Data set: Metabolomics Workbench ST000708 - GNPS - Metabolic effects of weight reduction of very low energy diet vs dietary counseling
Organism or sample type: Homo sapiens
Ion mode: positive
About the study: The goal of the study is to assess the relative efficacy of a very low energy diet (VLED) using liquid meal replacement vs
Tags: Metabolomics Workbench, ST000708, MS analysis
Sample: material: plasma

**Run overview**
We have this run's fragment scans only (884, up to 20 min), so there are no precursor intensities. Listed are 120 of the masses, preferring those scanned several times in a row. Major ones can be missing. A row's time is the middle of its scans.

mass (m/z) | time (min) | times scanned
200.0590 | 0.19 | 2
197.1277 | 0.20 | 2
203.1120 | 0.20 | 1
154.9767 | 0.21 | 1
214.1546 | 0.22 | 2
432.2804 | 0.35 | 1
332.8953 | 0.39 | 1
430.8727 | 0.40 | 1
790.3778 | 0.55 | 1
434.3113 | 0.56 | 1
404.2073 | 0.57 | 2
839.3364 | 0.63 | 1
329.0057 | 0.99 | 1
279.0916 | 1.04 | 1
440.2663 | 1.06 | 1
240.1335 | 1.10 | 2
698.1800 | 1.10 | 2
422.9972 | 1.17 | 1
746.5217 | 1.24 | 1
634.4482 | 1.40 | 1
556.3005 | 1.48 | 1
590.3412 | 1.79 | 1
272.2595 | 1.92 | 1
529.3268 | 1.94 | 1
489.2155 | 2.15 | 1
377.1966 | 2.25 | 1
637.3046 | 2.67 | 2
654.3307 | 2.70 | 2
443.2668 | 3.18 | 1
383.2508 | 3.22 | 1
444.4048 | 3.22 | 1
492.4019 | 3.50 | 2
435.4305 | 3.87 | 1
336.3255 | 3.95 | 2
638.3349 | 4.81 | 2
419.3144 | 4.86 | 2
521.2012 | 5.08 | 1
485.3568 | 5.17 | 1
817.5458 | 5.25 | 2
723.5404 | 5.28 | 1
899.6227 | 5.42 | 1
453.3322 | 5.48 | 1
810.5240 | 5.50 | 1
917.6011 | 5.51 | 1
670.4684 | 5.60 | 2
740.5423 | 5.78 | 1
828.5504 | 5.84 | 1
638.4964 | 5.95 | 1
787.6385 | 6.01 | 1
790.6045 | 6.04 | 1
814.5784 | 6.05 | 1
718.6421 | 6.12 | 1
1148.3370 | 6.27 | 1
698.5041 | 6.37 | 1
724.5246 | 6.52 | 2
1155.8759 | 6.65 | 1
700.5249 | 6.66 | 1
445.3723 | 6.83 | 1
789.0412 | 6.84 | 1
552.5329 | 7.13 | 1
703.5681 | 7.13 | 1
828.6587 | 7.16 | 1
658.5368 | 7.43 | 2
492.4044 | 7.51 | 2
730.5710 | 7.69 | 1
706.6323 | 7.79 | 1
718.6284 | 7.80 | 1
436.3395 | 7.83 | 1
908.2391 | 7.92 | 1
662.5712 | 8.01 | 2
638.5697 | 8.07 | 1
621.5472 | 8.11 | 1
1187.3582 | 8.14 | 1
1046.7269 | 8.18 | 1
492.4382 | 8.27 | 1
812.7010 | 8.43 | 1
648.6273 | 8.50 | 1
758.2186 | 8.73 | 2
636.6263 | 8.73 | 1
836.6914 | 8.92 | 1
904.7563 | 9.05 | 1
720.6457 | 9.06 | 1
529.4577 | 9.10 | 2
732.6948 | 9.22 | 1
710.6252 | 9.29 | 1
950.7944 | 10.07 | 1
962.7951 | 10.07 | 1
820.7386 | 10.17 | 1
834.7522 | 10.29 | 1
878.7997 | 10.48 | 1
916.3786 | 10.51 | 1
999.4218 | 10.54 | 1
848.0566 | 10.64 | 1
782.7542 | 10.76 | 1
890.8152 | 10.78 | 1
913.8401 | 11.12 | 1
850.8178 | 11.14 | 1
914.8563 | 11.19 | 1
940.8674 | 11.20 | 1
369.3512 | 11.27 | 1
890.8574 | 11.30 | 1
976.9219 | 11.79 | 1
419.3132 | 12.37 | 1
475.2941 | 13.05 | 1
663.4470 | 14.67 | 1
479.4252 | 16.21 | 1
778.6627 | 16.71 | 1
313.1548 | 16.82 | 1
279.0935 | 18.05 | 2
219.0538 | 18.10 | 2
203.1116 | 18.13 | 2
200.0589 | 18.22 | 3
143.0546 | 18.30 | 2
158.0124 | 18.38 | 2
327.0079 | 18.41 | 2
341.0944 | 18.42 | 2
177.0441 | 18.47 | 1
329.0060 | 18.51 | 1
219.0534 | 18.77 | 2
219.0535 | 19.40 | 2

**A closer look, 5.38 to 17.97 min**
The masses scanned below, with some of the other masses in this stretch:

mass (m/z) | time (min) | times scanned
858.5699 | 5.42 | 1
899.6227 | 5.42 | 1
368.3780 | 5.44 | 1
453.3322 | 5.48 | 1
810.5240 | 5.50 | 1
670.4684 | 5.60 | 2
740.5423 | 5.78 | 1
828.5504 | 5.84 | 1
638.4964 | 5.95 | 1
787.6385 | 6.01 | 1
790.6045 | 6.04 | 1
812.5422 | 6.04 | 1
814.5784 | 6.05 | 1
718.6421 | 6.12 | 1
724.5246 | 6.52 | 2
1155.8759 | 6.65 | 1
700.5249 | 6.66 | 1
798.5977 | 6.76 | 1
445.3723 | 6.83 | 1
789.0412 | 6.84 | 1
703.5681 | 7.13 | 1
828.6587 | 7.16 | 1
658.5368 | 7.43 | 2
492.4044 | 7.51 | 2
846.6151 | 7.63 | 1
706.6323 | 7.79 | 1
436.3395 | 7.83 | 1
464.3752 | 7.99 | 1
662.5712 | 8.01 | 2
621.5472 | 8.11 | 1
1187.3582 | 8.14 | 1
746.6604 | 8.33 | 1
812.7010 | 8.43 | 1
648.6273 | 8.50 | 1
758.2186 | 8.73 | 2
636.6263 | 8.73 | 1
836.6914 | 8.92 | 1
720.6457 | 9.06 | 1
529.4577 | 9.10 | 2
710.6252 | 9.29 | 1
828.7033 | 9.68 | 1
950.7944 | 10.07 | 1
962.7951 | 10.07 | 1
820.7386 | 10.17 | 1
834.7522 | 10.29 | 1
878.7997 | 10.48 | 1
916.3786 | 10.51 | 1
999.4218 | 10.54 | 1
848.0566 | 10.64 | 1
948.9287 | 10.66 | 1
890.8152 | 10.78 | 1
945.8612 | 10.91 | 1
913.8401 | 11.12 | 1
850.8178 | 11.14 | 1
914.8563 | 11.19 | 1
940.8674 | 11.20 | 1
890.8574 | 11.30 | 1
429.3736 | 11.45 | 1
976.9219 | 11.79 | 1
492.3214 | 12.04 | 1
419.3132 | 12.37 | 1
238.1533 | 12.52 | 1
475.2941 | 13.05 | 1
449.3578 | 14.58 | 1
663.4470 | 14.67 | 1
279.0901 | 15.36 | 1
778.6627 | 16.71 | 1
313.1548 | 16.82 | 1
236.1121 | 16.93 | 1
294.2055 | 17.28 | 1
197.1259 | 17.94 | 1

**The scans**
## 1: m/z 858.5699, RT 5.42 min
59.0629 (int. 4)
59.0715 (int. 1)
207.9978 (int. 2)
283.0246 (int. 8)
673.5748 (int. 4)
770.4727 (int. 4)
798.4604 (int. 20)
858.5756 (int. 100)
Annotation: Tentative composition C50H76N5O7+. Another ion of the same compound would help confirm this.

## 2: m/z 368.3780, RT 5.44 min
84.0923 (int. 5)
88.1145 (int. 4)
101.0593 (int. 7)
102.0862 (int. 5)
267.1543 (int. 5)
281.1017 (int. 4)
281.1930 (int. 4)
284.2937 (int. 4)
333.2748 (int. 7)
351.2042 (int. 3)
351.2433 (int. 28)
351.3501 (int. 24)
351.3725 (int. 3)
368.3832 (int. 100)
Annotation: Not annotated.

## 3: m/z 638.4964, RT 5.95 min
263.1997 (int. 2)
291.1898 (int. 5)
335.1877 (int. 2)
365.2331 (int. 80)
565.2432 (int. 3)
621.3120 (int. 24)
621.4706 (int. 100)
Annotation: Neutral losses: NH3 to 621.4706. Tentative formulas, best first: C37H68NO7+ 0.69. Top candidate: [M+NH4]+ of C37H64O7. If C37H68NO7+: peaks explained: 621.4706 C37H65O7+, 365.2331 C21H33O5+.

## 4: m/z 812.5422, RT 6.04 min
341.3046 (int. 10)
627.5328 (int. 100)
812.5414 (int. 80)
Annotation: Tentative composition C44H79NO10P+. Class: Glycerophospholipids.
Peak assignments:
- 812.5414: C44H79NO10P+ (precursor)
- 627.5328: C41H71O4+
- 341.3046: C21H41O3+

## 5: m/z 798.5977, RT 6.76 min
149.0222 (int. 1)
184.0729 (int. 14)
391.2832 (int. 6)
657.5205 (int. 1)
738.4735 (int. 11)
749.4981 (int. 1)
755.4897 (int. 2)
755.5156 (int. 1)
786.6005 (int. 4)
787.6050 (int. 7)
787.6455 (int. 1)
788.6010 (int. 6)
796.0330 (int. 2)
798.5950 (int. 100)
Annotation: Tentative composition C45H85NO8P+.

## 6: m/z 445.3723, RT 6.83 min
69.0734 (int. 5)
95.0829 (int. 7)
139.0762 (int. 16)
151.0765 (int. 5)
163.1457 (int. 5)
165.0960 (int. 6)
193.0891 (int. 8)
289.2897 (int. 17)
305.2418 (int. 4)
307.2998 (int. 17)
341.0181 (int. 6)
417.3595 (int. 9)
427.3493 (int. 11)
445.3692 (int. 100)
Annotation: By mass alone: 139.0762 C8H11O2+.

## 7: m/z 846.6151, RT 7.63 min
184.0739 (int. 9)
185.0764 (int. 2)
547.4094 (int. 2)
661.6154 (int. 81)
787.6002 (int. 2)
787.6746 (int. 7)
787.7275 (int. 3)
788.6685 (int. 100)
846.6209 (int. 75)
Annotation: Ion formula C46H89NO10P+; adduct and structure open.

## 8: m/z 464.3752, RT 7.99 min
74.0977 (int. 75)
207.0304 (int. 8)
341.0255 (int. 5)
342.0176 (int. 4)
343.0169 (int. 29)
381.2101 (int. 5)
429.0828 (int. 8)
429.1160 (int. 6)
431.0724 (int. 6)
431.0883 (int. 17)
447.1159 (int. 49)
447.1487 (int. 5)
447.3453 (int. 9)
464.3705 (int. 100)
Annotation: Tentative composition C28H50NO4+. The call may need more than this one scan.

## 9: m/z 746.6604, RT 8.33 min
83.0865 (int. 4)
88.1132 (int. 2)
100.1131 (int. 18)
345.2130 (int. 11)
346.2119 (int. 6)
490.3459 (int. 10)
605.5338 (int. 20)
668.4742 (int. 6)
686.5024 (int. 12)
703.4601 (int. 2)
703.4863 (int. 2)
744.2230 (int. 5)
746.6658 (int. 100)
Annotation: By mass alone: 100.1131 C6H14N+, 83.0865 C6H11+.

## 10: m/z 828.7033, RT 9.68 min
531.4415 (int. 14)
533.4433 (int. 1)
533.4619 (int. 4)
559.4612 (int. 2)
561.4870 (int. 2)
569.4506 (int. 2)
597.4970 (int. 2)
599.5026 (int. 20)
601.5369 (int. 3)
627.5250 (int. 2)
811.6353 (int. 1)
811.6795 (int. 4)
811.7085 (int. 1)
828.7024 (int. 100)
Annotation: Tentative composition C52H94NO6+. Class: Glycerolipids.
Peak assignments:
- 828.7024: C52H94NO6+ (precursor)
- 811.6795: C52H91O6+
- 627.5250: C40H69NO4+•
- 601.5369: C36H73O6+
- 599.5026: C39H67O4+
- 561.4870: C36H65O4+
- 559.4612: C35H61NO4+•
- 531.4415: C34H59O4+

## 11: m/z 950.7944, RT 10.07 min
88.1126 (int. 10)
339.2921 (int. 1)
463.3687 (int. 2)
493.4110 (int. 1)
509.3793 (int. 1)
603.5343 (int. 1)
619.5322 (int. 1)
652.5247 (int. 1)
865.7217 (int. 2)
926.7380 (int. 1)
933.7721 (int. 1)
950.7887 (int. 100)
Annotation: Tentative composition C61H106NO6+. What was isolated is the M+2 isotope of that ion.

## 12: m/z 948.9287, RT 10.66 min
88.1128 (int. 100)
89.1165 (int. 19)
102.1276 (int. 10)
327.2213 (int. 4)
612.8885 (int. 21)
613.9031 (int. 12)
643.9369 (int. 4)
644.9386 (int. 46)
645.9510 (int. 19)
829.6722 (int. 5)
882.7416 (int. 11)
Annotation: By mass alone: 102.1276 C6H16N+, 88.1128 C5H14N+.

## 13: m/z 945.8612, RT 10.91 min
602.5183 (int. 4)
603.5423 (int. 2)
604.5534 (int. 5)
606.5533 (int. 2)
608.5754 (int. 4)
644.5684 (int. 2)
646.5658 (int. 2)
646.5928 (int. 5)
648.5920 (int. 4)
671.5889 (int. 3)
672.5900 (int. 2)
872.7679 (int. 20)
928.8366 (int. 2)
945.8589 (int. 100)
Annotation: Tentative composition C59H113N2O6+. Another ion of the same compound would help confirm this.
Peak assignments:
- 945.8589: C59H113N2O6+ (precursor)
- 928.8366: C59H110NO6+
- 872.7679: C55H102NO6+
- 672.5900: C43H78NO4+
- 671.5889: C43H77NO4+•
- 648.5920: C41H78NO4+
- 646.5928: C42H78O4+•
- 646.5658: C40H74N2O4+•
- 604.5534: C35H74NO6+
- 602.5183: C38H68NO4+

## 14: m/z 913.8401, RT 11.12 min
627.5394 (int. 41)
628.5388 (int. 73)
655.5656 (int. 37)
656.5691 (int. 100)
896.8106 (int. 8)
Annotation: Tentative composition C59H110NO5+. What was isolated is the M+1 isotope of that ion.

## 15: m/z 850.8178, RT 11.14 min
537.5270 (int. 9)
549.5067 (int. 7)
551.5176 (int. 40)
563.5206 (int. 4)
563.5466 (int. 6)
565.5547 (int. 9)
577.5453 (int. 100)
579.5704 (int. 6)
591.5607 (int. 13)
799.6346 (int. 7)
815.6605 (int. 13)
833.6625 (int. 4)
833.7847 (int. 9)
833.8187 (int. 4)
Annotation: Tentative composition C54H108NO5+. This scan alone may not settle the call.
Peak assignments:
- 579.5704: C38H75O3+
- 565.5547: C37H73O3+
- 537.5270: C35H69O3+

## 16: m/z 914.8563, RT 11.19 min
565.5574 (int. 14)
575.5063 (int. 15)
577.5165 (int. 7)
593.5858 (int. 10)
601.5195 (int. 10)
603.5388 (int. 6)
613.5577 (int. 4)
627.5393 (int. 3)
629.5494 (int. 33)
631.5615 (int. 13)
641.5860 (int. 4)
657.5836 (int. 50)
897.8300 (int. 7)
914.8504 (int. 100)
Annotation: C59H112NO5+; most likely C59H108O5 as [M+NH4]+. No structure assigned.
Peak assignments:
- 914.8504: C59H112NO5+ (precursor)
- 897.8300: C59H109O5+
- 657.5836: C43H77O4+
- 641.5860: C43H77O3+
- 629.5494: C41H73O4+
- 613.5577: C41H73O3+
- 603.5388: C39H71O4+
- 601.5195: C39H69O4+
- 593.5858: C39H77O3+
- 577.5165: C37H69O4+
- 575.5063: C37H67O4+
- 565.5574: C37H73O3+

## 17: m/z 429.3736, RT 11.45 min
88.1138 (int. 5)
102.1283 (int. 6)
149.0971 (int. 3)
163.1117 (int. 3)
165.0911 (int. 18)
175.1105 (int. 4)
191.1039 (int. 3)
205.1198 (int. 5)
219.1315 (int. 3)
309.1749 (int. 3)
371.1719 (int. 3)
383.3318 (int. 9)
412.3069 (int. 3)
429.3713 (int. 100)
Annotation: Ion formula C29H49O2+; adduct and structure open.

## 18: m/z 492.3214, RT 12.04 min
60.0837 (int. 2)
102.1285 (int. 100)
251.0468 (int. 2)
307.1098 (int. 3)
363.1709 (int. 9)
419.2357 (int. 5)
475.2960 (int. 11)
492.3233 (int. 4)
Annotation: Neutral losses: NH3 to 475.2960. Tentative formulas, best first: C30H42N3O3+ 0.63. If C30H42N3O3+: fragments: 475.2960 C30H39N2O3+, 419.2357 C26H31N2O3+, 363.1709 C22H23N2O3+, 102.1285 C6H16N+.

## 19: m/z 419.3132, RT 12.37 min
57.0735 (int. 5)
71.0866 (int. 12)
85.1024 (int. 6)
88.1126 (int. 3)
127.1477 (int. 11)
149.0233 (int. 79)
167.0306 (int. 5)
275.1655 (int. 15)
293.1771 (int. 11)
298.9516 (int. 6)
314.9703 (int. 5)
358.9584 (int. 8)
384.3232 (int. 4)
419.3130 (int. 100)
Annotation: By mass alone: 127.1477 C9H19+. Tentative formulas, best first: C26H43O4+ 0.14. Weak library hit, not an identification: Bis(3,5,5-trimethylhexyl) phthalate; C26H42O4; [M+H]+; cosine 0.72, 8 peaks.

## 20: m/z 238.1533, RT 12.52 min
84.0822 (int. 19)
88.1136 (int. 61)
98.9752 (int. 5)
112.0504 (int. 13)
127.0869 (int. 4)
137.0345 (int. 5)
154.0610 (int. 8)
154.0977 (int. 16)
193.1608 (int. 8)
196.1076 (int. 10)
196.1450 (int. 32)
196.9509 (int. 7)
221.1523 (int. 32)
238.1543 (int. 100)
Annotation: Neutral losses: C3H6 to 196.1076. By mass alone: 127.0869 C6H11N2O+.

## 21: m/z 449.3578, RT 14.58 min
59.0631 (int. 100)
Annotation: Tentative composition C26H50NaO4+. Another ion of the same compound would help confirm this.

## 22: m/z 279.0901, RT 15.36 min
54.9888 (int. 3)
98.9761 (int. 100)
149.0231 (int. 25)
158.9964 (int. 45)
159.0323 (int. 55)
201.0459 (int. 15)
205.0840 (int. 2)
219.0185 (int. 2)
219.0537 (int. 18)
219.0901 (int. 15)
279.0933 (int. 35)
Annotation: Likely metal adduct ion.

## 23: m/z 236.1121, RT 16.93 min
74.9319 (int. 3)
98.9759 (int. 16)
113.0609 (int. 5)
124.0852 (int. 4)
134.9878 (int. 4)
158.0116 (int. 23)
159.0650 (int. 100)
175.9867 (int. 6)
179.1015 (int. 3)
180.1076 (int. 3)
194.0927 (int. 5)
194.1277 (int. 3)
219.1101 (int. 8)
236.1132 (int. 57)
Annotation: Likely triacetin, CC(=O)OCC(COC(C)=O)OC(C)=O or a close isomer (C9H14O6, [M+NH4]+).
Peak assignments:
- 236.1132: C9H18NO6+ (precursor)
- 159.0650: C7H11O4+
Ranked candidates for C9H14O6 [M+NH4]+:
- triacetin, CC(=O)OCC(COC(C)=O)OC(C)=O 0.39
- something else 0.61

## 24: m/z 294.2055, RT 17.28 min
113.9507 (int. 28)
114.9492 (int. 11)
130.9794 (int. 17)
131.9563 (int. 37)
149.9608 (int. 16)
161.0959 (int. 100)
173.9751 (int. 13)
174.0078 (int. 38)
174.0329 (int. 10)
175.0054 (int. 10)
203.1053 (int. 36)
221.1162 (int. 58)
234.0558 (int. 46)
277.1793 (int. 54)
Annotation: Neutral losses: NH3 to 277.1793. Tentative formulas, best first: C17H28NO3+ 0.62. If C17H28NO3+: assigned ions: 277.1793 C17H25O3+, 221.1162 C13H17O3+, 161.0959 C11H13O+.

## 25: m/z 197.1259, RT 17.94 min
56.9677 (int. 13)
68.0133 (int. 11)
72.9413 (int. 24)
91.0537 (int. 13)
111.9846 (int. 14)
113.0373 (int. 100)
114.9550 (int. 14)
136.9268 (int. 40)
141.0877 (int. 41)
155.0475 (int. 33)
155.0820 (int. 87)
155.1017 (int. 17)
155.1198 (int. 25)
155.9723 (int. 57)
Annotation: No confident match or formula.

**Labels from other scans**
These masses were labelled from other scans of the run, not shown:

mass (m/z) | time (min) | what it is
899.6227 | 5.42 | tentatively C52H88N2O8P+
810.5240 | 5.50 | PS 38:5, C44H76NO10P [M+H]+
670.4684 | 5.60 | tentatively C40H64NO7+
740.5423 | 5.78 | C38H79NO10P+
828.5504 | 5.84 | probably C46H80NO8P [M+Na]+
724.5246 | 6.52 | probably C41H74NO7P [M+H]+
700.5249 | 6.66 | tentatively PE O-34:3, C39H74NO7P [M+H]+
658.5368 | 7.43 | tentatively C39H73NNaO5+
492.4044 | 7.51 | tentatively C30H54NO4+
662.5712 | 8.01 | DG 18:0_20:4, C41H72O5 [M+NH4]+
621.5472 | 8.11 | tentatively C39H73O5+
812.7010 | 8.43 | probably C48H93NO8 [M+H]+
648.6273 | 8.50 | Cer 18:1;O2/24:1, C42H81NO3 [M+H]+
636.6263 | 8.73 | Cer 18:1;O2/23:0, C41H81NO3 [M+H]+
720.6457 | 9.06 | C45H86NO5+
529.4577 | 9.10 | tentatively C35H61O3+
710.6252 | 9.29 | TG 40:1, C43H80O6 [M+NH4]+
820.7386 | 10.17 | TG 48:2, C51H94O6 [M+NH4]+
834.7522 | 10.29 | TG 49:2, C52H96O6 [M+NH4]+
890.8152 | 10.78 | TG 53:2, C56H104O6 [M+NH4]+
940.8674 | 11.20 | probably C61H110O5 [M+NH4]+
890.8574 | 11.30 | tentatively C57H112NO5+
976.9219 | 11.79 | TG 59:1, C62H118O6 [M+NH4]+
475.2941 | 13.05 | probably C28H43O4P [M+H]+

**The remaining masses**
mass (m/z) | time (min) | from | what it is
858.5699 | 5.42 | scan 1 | tentatively C50H76N5O7+
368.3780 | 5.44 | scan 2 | no label
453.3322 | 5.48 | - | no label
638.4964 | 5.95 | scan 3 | no label
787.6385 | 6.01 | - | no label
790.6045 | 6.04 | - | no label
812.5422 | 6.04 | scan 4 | tentatively C44H79NO10P+
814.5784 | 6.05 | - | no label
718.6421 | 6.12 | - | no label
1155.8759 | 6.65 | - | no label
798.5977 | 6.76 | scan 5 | tentatively C45H85NO8P+
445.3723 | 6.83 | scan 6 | no label
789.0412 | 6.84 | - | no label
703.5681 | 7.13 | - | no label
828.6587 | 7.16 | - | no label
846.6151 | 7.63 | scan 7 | probably C46H89NO10P+
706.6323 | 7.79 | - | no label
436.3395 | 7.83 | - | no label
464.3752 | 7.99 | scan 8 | tentatively C28H50NO4+
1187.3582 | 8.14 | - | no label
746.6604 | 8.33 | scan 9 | no label
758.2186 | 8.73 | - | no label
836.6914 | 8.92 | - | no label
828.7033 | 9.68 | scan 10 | tentatively C52H94NO6+
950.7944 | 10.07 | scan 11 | perhaps an isotope peak of C61H106NO6+
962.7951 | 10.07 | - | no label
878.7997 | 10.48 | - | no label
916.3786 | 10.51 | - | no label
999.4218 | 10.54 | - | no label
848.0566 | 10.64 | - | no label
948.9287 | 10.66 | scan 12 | no label
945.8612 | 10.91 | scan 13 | tentatively C59H113N2O6+
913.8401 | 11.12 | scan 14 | perhaps an isotope peak of C59H110NO5+
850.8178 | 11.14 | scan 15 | tentatively C54H108NO5+
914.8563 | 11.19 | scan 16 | probably C59H108O5 [M+NH4]+
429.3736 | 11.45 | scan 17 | probably C29H49O2+
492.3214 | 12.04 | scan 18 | no label
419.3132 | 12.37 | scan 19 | no label
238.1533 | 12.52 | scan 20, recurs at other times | no label (perhaps background, or a peak's tail)
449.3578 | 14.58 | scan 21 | tentatively C26H50NaO4+
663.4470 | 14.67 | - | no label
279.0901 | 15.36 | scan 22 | probably a metal adduct ion
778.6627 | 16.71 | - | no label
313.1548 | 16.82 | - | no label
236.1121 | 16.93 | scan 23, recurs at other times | likely triacetin or an isomer, C9H14O6 [M+NH4]+ (perhaps background, or a peak's tail)
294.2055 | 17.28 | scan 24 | no label
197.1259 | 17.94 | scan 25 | no label